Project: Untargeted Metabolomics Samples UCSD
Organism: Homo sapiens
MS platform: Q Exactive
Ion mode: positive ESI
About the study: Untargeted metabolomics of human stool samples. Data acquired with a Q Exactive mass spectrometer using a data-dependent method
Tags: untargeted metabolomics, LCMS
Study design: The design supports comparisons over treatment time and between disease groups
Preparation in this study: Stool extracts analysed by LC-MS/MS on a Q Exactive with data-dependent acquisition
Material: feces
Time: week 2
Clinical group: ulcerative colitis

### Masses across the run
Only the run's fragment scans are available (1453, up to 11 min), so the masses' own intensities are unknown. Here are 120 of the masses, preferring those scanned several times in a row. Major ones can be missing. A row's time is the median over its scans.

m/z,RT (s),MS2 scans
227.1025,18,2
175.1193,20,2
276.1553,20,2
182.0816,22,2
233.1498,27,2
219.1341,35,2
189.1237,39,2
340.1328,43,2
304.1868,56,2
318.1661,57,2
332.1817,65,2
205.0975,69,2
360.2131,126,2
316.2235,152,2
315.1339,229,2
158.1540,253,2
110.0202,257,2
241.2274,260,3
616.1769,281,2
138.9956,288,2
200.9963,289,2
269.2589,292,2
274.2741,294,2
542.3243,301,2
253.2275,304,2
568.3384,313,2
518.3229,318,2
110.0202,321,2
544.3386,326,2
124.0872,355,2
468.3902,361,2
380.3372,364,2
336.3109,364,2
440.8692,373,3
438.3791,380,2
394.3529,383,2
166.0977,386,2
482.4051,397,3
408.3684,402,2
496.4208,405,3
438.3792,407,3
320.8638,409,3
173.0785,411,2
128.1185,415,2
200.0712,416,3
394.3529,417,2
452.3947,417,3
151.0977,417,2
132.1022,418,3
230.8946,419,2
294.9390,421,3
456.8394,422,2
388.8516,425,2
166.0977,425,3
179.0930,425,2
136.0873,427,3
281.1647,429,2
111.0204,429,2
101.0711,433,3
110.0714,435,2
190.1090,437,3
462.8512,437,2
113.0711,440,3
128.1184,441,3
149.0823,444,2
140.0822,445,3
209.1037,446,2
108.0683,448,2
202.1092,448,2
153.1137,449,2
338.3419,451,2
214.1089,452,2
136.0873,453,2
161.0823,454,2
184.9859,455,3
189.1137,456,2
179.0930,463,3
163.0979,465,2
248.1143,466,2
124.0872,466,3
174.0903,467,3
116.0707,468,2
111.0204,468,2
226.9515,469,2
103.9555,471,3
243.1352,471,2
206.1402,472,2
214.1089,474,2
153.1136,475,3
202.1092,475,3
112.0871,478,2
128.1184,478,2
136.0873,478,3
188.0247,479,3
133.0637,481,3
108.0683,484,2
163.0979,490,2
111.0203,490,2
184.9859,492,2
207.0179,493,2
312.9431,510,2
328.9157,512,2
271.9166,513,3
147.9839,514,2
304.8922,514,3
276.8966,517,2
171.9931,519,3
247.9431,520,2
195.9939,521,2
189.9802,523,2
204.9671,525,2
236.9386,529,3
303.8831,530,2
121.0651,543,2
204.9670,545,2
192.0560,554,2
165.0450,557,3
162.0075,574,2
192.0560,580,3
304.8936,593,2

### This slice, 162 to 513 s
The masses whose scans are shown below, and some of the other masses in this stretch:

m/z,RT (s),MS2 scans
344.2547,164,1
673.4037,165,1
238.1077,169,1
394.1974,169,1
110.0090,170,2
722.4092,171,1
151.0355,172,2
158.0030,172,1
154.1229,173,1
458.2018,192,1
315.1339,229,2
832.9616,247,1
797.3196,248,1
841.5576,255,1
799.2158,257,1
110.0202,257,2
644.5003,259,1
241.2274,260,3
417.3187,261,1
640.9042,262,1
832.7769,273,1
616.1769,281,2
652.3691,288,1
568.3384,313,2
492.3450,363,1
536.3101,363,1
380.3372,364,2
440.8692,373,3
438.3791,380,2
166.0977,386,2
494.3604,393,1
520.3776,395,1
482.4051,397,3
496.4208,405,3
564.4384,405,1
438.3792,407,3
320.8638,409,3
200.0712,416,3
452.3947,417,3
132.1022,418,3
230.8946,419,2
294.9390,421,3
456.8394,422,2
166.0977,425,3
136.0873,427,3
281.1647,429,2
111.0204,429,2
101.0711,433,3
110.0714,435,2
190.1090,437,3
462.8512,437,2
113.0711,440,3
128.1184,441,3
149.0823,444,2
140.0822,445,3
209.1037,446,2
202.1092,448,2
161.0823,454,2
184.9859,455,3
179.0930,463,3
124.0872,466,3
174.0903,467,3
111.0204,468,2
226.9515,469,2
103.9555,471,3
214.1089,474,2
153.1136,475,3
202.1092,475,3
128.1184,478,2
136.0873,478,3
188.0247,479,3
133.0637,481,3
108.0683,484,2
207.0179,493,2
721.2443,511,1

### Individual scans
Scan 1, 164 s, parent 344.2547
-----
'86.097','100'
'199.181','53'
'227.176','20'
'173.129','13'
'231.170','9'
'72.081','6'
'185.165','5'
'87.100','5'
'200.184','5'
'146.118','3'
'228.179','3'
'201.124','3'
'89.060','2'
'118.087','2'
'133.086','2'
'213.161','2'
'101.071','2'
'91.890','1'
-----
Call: Ion C17H34N3O4+, likely [M+H]+ of C17H33N3O4; structure open.
Structure candidates for C17H33N3O4 [M+H]+, most likely first:
- Ile-Ile-Val, CCC(C)C(N)C(=O)NC(C(=O)NC(C(=O)O)C(C)C)C(C)CC, p=0.18
- Leu-Ile-Val, CCC(C)C(NC(=O)C(N)CC(C)C)C(=O)NC(C(=O)O)C(C)C, p=0.07
- Ile-Leu-Val, CCC(C)C(N)C(=O)NC(CC(C)C)C(=O)NC(C(=O)O)C(C)C, p=0.07
- Leu-Leu-Val, CC(C)CC(N)C(=O)NC(CC(C)C)C(=O)NC(C(=O)O)C(C)C, p=0.05
- not listed, p=0.63
Peak assignments:
- m/z 72.081 C4H10N+
- m/z 86.097 C5H12N+
- m/z 173.129 C8H17N2O2+
- m/z 185.165 C10H21N2O+
- m/z 199.181 C11H23N2O+
- m/z 227.176 C12H23N2O2+
- m/z 231.170 C11H23N2O3+

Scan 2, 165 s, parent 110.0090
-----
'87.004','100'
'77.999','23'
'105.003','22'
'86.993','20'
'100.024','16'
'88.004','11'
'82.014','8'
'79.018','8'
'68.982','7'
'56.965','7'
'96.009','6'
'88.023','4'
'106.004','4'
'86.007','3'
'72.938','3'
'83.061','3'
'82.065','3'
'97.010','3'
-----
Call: Likely magnesium adduct ion: MgC3H4NO2+.

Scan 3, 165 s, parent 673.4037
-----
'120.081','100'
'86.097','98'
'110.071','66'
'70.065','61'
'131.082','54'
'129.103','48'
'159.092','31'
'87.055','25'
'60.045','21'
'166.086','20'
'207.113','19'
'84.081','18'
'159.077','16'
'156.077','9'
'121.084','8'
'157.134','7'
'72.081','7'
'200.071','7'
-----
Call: Ion C33H53N8O7+, likely [M+H]+ of C33H52N8O7; structure open. This scan alone may not settle the call.
Peak assignments:
- m/z 60.045 C2H6NO+
- m/z 70.065 C4H8N+
- m/z 72.081 C4H10N+
- m/z 84.081 C5H10N+
- m/z 86.097 C5H12N+
- m/z 87.055 C3H7N2O+
- m/z 110.071 C5H8N3+
- m/z 120.081 C8H10N+
- m/z 129.103 C6H13N2O+
- m/z 131.082 C5H11N2O2+
- m/z 156.077 C6H10N3O2+
- m/z 157.134 C8H17N2O+
- m/z 159.077 C6H11N2O3+
- m/z 159.092 C10H11N2+
- m/z 166.086 C9H12NO2+
- m/z 200.071 C12H10NO2+
- m/z 207.113 C11H15N2O2+

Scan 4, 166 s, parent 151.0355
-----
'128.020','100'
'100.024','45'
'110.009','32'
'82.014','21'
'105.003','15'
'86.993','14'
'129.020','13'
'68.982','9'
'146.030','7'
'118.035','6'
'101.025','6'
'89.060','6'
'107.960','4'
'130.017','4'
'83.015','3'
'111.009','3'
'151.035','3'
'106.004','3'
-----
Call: Likely magnesium adduct ion: MgC5H7N2O2+.

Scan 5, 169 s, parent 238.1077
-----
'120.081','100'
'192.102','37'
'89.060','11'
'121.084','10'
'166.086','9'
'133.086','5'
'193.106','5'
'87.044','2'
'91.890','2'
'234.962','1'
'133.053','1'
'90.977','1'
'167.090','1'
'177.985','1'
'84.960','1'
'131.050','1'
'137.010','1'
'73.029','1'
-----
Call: [M+H]+ of C12H15NO4; best candidate, uncertain: N-lactoyl-phenylalanine, CC(O)C(=O)NC(Cc1ccccc1)C(=O)O.
Structure candidates for C12H15NO4 [M+H]+, most likely first:
- N-lactoyl-phenylalanine, CC(O)C(=O)NC(Cc1ccccc1)C(=O)O, p=0.59
- 3-hydroxypropionyl phenylalanine, O=C(CCO)NC(Cc1ccccc1)C(=O)O, p=0.07
- not listed, p=0.34
Peak assignments:
- m/z 89.060 C4H9O2+
- m/z 120.081 C8H10N+
- m/z 133.086 C6H13O3+
- m/z 166.086 C9H12NO2+ (loss of C3H4O2)
- m/z 192.102 C11H14NO2+ (loss of CH2O2)

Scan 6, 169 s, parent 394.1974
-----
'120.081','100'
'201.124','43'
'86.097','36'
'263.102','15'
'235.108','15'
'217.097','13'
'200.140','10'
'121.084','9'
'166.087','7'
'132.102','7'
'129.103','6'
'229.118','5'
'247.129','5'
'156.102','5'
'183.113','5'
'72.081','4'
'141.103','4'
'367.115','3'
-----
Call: Ion C19H28N3O6+, likely [M+H]+ of C19H27N3O6; structure open.
Structure candidates for C19H27N3O6 [M+H]+, most likely first:
- Phe-Asp-Ile, CCC(C)C(NC(=O)C(CC(=O)O)NC(=O)C(N)Cc1ccccc1)C(=O)O, p=0.19
- Phe-Asp-Leu, CC(C)CC(NC(=O)C(CC(=O)O)NC(=O)C(N)Cc1ccccc1)C(=O)O, p=0.13
- not listed, p=0.68
Peak assignments:
- m/z 72.081 C4H10N+
- m/z 86.097 C5H12N+
- m/z 120.081 C8H10N+
- m/z 129.103 C6H13N2O+
- m/z 132.102 C6H14NO2+
- m/z 156.102 C8H14NO2+
- m/z 166.087 C9H12NO2+
- m/z 183.113 C9H15N2O2+
- m/z 200.140 C9H18N3O2+
- m/z 201.124 C9H17N2O3+
- m/z 217.097 C12H13N2O2+
- m/z 229.118 C10H17N2O4+
- m/z 235.108 C12H15N2O3+
- m/z 247.129 C10H19N2O5+
- m/z 263.102 C13H15N2O4+

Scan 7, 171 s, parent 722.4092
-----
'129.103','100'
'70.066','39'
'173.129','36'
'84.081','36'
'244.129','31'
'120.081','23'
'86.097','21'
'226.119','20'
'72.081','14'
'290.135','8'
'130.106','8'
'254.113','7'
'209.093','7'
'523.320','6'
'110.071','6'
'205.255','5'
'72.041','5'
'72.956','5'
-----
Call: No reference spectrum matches. Formula: undetermined. Low-mass fragments fit 173.129 C8H17N2O2+, 129.103 C6H13N2O+, 120.081 C8H10N+, 110.071 C5H8N3+, 86.097 C5H12N+, 84.081 C5H10N+, 72.081 C4H10N+, 70.066 C4H8N+.

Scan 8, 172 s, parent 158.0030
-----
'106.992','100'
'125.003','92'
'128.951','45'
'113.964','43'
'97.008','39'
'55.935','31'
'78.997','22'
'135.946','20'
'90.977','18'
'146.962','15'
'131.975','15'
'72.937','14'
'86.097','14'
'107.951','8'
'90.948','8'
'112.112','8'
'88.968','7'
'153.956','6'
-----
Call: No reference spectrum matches. Formula: undetermined.

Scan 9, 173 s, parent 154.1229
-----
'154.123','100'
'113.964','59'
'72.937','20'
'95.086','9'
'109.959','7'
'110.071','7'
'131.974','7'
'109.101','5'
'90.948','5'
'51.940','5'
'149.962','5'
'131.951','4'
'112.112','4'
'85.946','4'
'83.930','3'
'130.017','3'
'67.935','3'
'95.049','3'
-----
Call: Likely inorganic or metal-containing ion.

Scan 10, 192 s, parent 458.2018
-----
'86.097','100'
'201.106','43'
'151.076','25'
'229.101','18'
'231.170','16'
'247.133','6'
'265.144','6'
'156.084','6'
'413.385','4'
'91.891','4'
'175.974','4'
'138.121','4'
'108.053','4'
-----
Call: Ion formula probably C21H32NO10+. This scan alone may not settle the call.
Peak assignments:
- m/z 151.076 C9H11O2+
- m/z 229.101 C18H13+
- m/z 247.133 C15H19O3+
- m/z 265.144 C15H21O4+

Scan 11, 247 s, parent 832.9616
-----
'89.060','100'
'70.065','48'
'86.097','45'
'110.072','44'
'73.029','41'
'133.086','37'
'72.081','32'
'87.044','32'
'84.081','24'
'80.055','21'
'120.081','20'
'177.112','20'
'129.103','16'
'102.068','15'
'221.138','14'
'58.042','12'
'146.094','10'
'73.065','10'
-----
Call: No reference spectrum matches. Formula: undetermined. Low-mass fragments fit 133.086 C6H13O3+, 129.103 C6H13N2O+, 120.081 C8H10N+, 110.072 C5H8N3+, 89.060 C4H9O2+, 87.044 C4H7O2+, 86.097 C5H12N+, 84.081 C5H10N+, 73.065 C4H9O+, 73.029 C3H5O2+, 72.081 C4H10N+, 70.065 C4H8N+.

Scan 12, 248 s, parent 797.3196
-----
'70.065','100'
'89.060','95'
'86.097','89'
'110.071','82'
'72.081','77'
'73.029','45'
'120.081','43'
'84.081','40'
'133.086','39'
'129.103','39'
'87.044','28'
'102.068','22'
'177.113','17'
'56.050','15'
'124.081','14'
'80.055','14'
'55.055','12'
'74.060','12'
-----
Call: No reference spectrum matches. Formula: undetermined. Low-mass fragments fit 133.086 C6H13O3+, 129.103 C6H13N2O+, 120.081 C8H10N+, 110.071 C5H8N3+, 89.060 C4H9O2+, 87.044 C4H7O2+, 86.097 C5H12N+, 84.081 C5H10N+, 74.060 C3H8NO+, 73.029 C3H5O2+, 72.081 C4H10N+, 70.065 C4H8N+, 56.050 C3H6N+, 55.055 C4H7+.

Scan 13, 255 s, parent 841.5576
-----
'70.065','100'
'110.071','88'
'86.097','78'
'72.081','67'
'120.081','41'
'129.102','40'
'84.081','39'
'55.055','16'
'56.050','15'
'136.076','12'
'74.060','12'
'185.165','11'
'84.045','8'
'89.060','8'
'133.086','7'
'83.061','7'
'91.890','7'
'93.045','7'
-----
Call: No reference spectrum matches. Formula: undetermined. Low-mass fragments fit 136.076 C8H10NO+, 133.086 C6H13O3+, 129.102 C6H13N2O+, 120.081 C8H10N+, 110.071 C5H8N3+, 93.045 C5H5N2+, 89.060 C4H9O2+, 86.097 C5H12N+, 84.081 C5H10N+, 84.045 C4H6NO+, 83.061 C4H7N2+, 74.060 C3H8NO+, 72.081 C4H10N+, 70.065 C4H8N+, 56.050 C3H6N+, 55.055 C4H7+.

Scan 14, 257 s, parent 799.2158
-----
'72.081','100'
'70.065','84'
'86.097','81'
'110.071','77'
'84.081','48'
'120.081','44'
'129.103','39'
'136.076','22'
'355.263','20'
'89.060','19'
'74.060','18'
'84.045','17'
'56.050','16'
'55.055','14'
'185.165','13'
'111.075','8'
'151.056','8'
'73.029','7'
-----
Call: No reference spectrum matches. Formula: undetermined. Low-mass fragments fit 136.076 C8H10NO+, 129.103 C6H13N2O+, 120.081 C8H10N+, 110.071 C5H8N3+, 89.060 C4H9O2+, 86.097 C5H12N+, 84.081 C5H10N+, 84.045 C4H6NO+, 74.060 C3H8NO+, 73.029 C3H5O2+, 72.081 C4H10N+, 70.065 C4H8N+, 56.050 C3H6N+, 55.055 C4H7+.

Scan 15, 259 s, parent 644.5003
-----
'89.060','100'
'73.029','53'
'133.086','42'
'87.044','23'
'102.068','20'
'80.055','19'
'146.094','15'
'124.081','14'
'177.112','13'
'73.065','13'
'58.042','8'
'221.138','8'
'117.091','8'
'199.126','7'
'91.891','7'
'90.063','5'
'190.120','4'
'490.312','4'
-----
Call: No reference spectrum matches. Formula: undetermined. Low-mass fragments fit 133.086 C6H13O3+, 117.091 C6H13O2+, 89.060 C4H9O2+, 87.044 C4H7O2+, 73.065 C4H9O+, 73.029 C3H5O2+.

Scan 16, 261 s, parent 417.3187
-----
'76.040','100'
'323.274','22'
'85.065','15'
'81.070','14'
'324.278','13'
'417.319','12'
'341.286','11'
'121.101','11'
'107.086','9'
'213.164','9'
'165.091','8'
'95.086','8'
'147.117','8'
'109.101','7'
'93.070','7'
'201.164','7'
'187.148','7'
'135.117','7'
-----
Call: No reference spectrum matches. Formula: undetermined. Low-mass fragments fit 165.091 C10H13O2+, 147.117 C11H15+, 135.117 C10H15+, 121.101 C9H13+, 109.101 C8H13+, 107.086 C8H11+, 95.086 C7H11+, 93.070 C7H9+, 85.065 C5H9O+, 81.070 C6H9+, 76.040 C2H6NO2+.

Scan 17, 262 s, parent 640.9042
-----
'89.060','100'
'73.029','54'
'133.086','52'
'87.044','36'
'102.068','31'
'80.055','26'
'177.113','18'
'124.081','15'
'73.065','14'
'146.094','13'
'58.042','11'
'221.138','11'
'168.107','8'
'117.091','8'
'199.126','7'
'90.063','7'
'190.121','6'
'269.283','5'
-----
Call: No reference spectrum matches. Formula: undetermined. Low-mass fragments fit 133.086 C6H13O3+, 117.091 C6H13O2+, 89.060 C4H9O2+, 87.044 C4H7O2+, 73.065 C4H9O+, 73.029 C3H5O2+.

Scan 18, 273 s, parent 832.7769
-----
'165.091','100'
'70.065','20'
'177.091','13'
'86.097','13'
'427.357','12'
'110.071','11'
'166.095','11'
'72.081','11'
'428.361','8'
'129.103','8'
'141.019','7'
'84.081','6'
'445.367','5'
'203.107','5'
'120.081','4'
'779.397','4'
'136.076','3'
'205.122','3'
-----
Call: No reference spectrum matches. Formula: undetermined. Low-mass fragments fit 165.091 C10H13O2+, 141.019 C6H5O4+, 129.103 C6H13N2O+, 110.071 C5H8N3+, 86.097 C5H12N+, 84.081 C5H10N+, 72.081 C4H10N+, 70.065 C4H8N+.

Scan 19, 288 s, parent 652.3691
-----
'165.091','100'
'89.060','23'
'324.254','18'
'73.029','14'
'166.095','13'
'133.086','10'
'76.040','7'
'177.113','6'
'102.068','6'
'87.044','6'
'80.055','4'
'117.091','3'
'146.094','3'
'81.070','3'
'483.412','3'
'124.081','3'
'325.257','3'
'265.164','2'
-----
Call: Ion formula probably C34H54NO11+.
Peak assignments:
- m/z 73.029 C3H5O2+
- m/z 87.044 C4H7O2+
- m/z 89.060 C4H9O2+
- m/z 133.086 C6H13O3+
- m/z 165.091 C10H13O2+
- m/z 177.113 C8H17O4+
- m/z 324.254 C19H34NO3+

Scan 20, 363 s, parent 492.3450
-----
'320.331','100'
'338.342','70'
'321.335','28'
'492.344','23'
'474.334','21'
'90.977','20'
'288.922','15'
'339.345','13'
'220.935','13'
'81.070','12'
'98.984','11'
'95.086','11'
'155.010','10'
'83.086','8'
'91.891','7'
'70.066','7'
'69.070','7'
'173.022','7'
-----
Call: [M+H]+ of LPE O-20:2, C25H50NO6P.
Peak assignments:
- m/z 69.070 C5H9+
- m/z 70.066 C4H8N+
- m/z 81.070 C6H9+
- m/z 83.086 C6H11+
- m/z 95.086 C7H11+
- m/z 98.984 H4O4P+
- m/z 155.010 C3H8O5P+
- m/z 173.022 C3H10O6P+
- m/z 320.331 C22H42N+
- m/z 338.342 C22H44NO+
- m/z 474.334 C25H49NO5P+ (loss of H2O)
- m/z 492.344 C25H51NO6P+ (precursor)

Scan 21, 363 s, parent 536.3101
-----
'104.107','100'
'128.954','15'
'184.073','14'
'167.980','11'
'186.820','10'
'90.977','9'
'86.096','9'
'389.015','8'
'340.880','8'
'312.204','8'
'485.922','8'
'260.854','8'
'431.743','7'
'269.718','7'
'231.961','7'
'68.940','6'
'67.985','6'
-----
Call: Elutes with scan 20, and together they fit one molecule, C25H50NO6P, as [M+H]+ there and [M+2Na-H]+ here. From this scan alone: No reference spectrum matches. Formula: undetermined. Low-mass fragments fit 104.107 C5H14NO+, 86.096 C5H12N+.

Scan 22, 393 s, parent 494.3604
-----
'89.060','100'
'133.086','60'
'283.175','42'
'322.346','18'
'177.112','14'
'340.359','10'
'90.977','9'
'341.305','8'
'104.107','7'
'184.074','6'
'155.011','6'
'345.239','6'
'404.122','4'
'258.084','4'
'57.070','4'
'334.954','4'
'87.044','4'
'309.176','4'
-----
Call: Probably LPE O-20:1, C25H52NO6P, as [M+H]+. This scan alone may not settle the call.
Peak assignments:
- m/z 57.070 C4H9+
- m/z 104.107 C5H14NO+
- m/z 155.011 C3H8O5P+
- m/z 184.074 C5H15NO4P+
- m/z 340.359 C22H46NO+
- m/z 341.305 C21H41O3+

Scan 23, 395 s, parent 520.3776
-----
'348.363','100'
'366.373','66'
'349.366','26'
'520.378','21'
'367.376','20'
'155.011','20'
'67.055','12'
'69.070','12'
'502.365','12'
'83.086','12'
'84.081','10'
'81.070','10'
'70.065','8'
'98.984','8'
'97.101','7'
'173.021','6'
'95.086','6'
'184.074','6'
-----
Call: Probably LPE O-22:2, C27H54NO6P, as [M+H]+.
Peak assignments:
- m/z 67.055 C5H7+
- m/z 69.070 C5H9+
- m/z 70.065 C4H8N+
- m/z 81.070 C6H9+
- m/z 83.086 C6H11+
- m/z 84.081 C5H10N+
- m/z 95.086 C7H11+
- m/z 97.101 C7H13+
- m/z 98.984 H4O4P+
- m/z 155.011 C3H8O5P+
- m/z 173.021 C3H10O6P+
- m/z 184.074 C5H15NO4P+
- m/z 348.363 C24H46N+
- m/z 366.373 C24H48NO+
- m/z 502.365 C27H53NO5P+ (loss of H2O)
- m/z 520.378 C27H55NO6P+ (precursor)

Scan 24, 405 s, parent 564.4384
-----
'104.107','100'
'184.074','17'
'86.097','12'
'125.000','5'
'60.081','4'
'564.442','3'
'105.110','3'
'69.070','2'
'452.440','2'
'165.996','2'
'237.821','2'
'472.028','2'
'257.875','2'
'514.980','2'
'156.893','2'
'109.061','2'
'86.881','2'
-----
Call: Ion C30H63NO6P+, likely [M+H]+ of C30H62NO6P; structure open.
Peak assignments:
- m/z 60.081 C3H10N+
- m/z 86.097 C5H12N+
- m/z 104.107 C5H14NO+
- m/z 125.000 C2H6O4P+
- m/z 184.074 C5H15NO4P+
- m/z 564.442 C30H63NO6P+ (precursor)

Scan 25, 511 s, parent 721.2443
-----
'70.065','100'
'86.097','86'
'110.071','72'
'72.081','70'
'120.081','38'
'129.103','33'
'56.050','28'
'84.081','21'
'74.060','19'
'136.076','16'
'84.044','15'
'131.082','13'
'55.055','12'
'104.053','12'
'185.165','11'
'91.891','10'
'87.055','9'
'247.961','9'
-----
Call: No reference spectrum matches. Formula: undetermined. Low-mass fragments fit 136.076 C8H10NO+, 131.082 C5H11N2O2+, 129.103 C6H13N2O+, 120.081 C8H10N+, 110.071 C5H8N3+, 87.055 C3H7N2O+, 86.097 C5H12N+, 84.081 C5H10N+, 84.044 C4H6NO+, 74.060 C3H8NO+, 72.081 C4H10N+, 70.065 C4H8N+, 56.050 C3H6N+, 55.055 C4H7+.

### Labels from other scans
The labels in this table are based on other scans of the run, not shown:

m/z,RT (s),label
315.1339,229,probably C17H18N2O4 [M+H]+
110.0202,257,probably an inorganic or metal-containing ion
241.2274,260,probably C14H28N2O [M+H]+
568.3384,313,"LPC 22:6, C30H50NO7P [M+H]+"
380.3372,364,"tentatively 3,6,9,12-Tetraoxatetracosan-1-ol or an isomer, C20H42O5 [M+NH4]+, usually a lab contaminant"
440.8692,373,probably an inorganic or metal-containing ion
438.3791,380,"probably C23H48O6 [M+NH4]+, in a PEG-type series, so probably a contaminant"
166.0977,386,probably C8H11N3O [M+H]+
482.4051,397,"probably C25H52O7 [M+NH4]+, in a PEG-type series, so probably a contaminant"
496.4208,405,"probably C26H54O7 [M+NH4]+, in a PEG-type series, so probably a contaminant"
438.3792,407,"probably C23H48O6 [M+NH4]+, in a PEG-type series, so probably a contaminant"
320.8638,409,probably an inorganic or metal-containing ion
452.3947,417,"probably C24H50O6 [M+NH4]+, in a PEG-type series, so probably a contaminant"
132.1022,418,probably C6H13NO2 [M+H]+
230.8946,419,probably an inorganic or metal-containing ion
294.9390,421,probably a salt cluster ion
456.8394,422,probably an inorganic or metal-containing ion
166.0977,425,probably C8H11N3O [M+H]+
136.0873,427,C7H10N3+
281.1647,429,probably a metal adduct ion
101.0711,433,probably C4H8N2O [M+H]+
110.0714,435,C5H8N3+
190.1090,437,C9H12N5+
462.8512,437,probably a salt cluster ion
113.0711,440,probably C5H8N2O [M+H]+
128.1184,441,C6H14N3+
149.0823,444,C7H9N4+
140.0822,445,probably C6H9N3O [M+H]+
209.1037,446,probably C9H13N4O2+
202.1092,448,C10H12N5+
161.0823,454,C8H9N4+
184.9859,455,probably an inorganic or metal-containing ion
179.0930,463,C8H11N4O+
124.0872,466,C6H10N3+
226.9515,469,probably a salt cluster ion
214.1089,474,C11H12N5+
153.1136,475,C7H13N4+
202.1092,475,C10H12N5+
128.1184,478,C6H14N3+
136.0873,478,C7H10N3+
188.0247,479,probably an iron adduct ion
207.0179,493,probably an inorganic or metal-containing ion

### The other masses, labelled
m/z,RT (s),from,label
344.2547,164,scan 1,probably C17H33N3O4 [M+H]+
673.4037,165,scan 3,probably C33H52N8O7 [M+H]+
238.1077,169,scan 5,"tentatively N-lactoyl-phenylalanine, C12H15NO4 [M+H]+"
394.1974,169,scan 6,probably C19H27N3O6 [M+H]+
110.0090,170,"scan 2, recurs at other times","probably a magnesium adduct ion (perhaps background, or a peak's tail)"
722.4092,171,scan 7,not assigned
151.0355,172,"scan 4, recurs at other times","probably a magnesium adduct ion (perhaps background, or a peak's tail)"
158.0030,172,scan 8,not assigned
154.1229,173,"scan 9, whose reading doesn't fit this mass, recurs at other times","not assigned (perhaps background, or a peak's tail)"
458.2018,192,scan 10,tentatively C21H32NO10+
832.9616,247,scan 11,not assigned
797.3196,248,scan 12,not assigned
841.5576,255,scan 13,not assigned
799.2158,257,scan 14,not assigned
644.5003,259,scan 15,not assigned
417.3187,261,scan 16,not assigned
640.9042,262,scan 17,not assigned
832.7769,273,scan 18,not assigned
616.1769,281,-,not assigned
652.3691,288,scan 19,tentatively C34H54NO11+
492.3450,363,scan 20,"LPE O-20:2, C25H50NO6P [M+H]+"
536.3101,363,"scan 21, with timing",probably [M+2Na-H]+ of the molecule that gives 492.3450 (LPE O-20:2)
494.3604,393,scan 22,"likely LPE O-20:1, C25H52NO6P [M+H]+"
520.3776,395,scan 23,"likely LPE O-22:2, C27H54NO6P [M+H]+"
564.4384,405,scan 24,probably C30H62NO6P [M+H]+
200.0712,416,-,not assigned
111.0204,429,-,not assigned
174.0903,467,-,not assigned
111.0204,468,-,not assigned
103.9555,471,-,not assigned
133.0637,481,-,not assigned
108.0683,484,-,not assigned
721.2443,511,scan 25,not assigned

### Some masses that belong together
- At 363 s, 2 masses probably come from one molecule, LPE O-20:2 (C25H50NO6P): 492.3450 [M+H]+ and 536.3101 [M+2Na-H]+.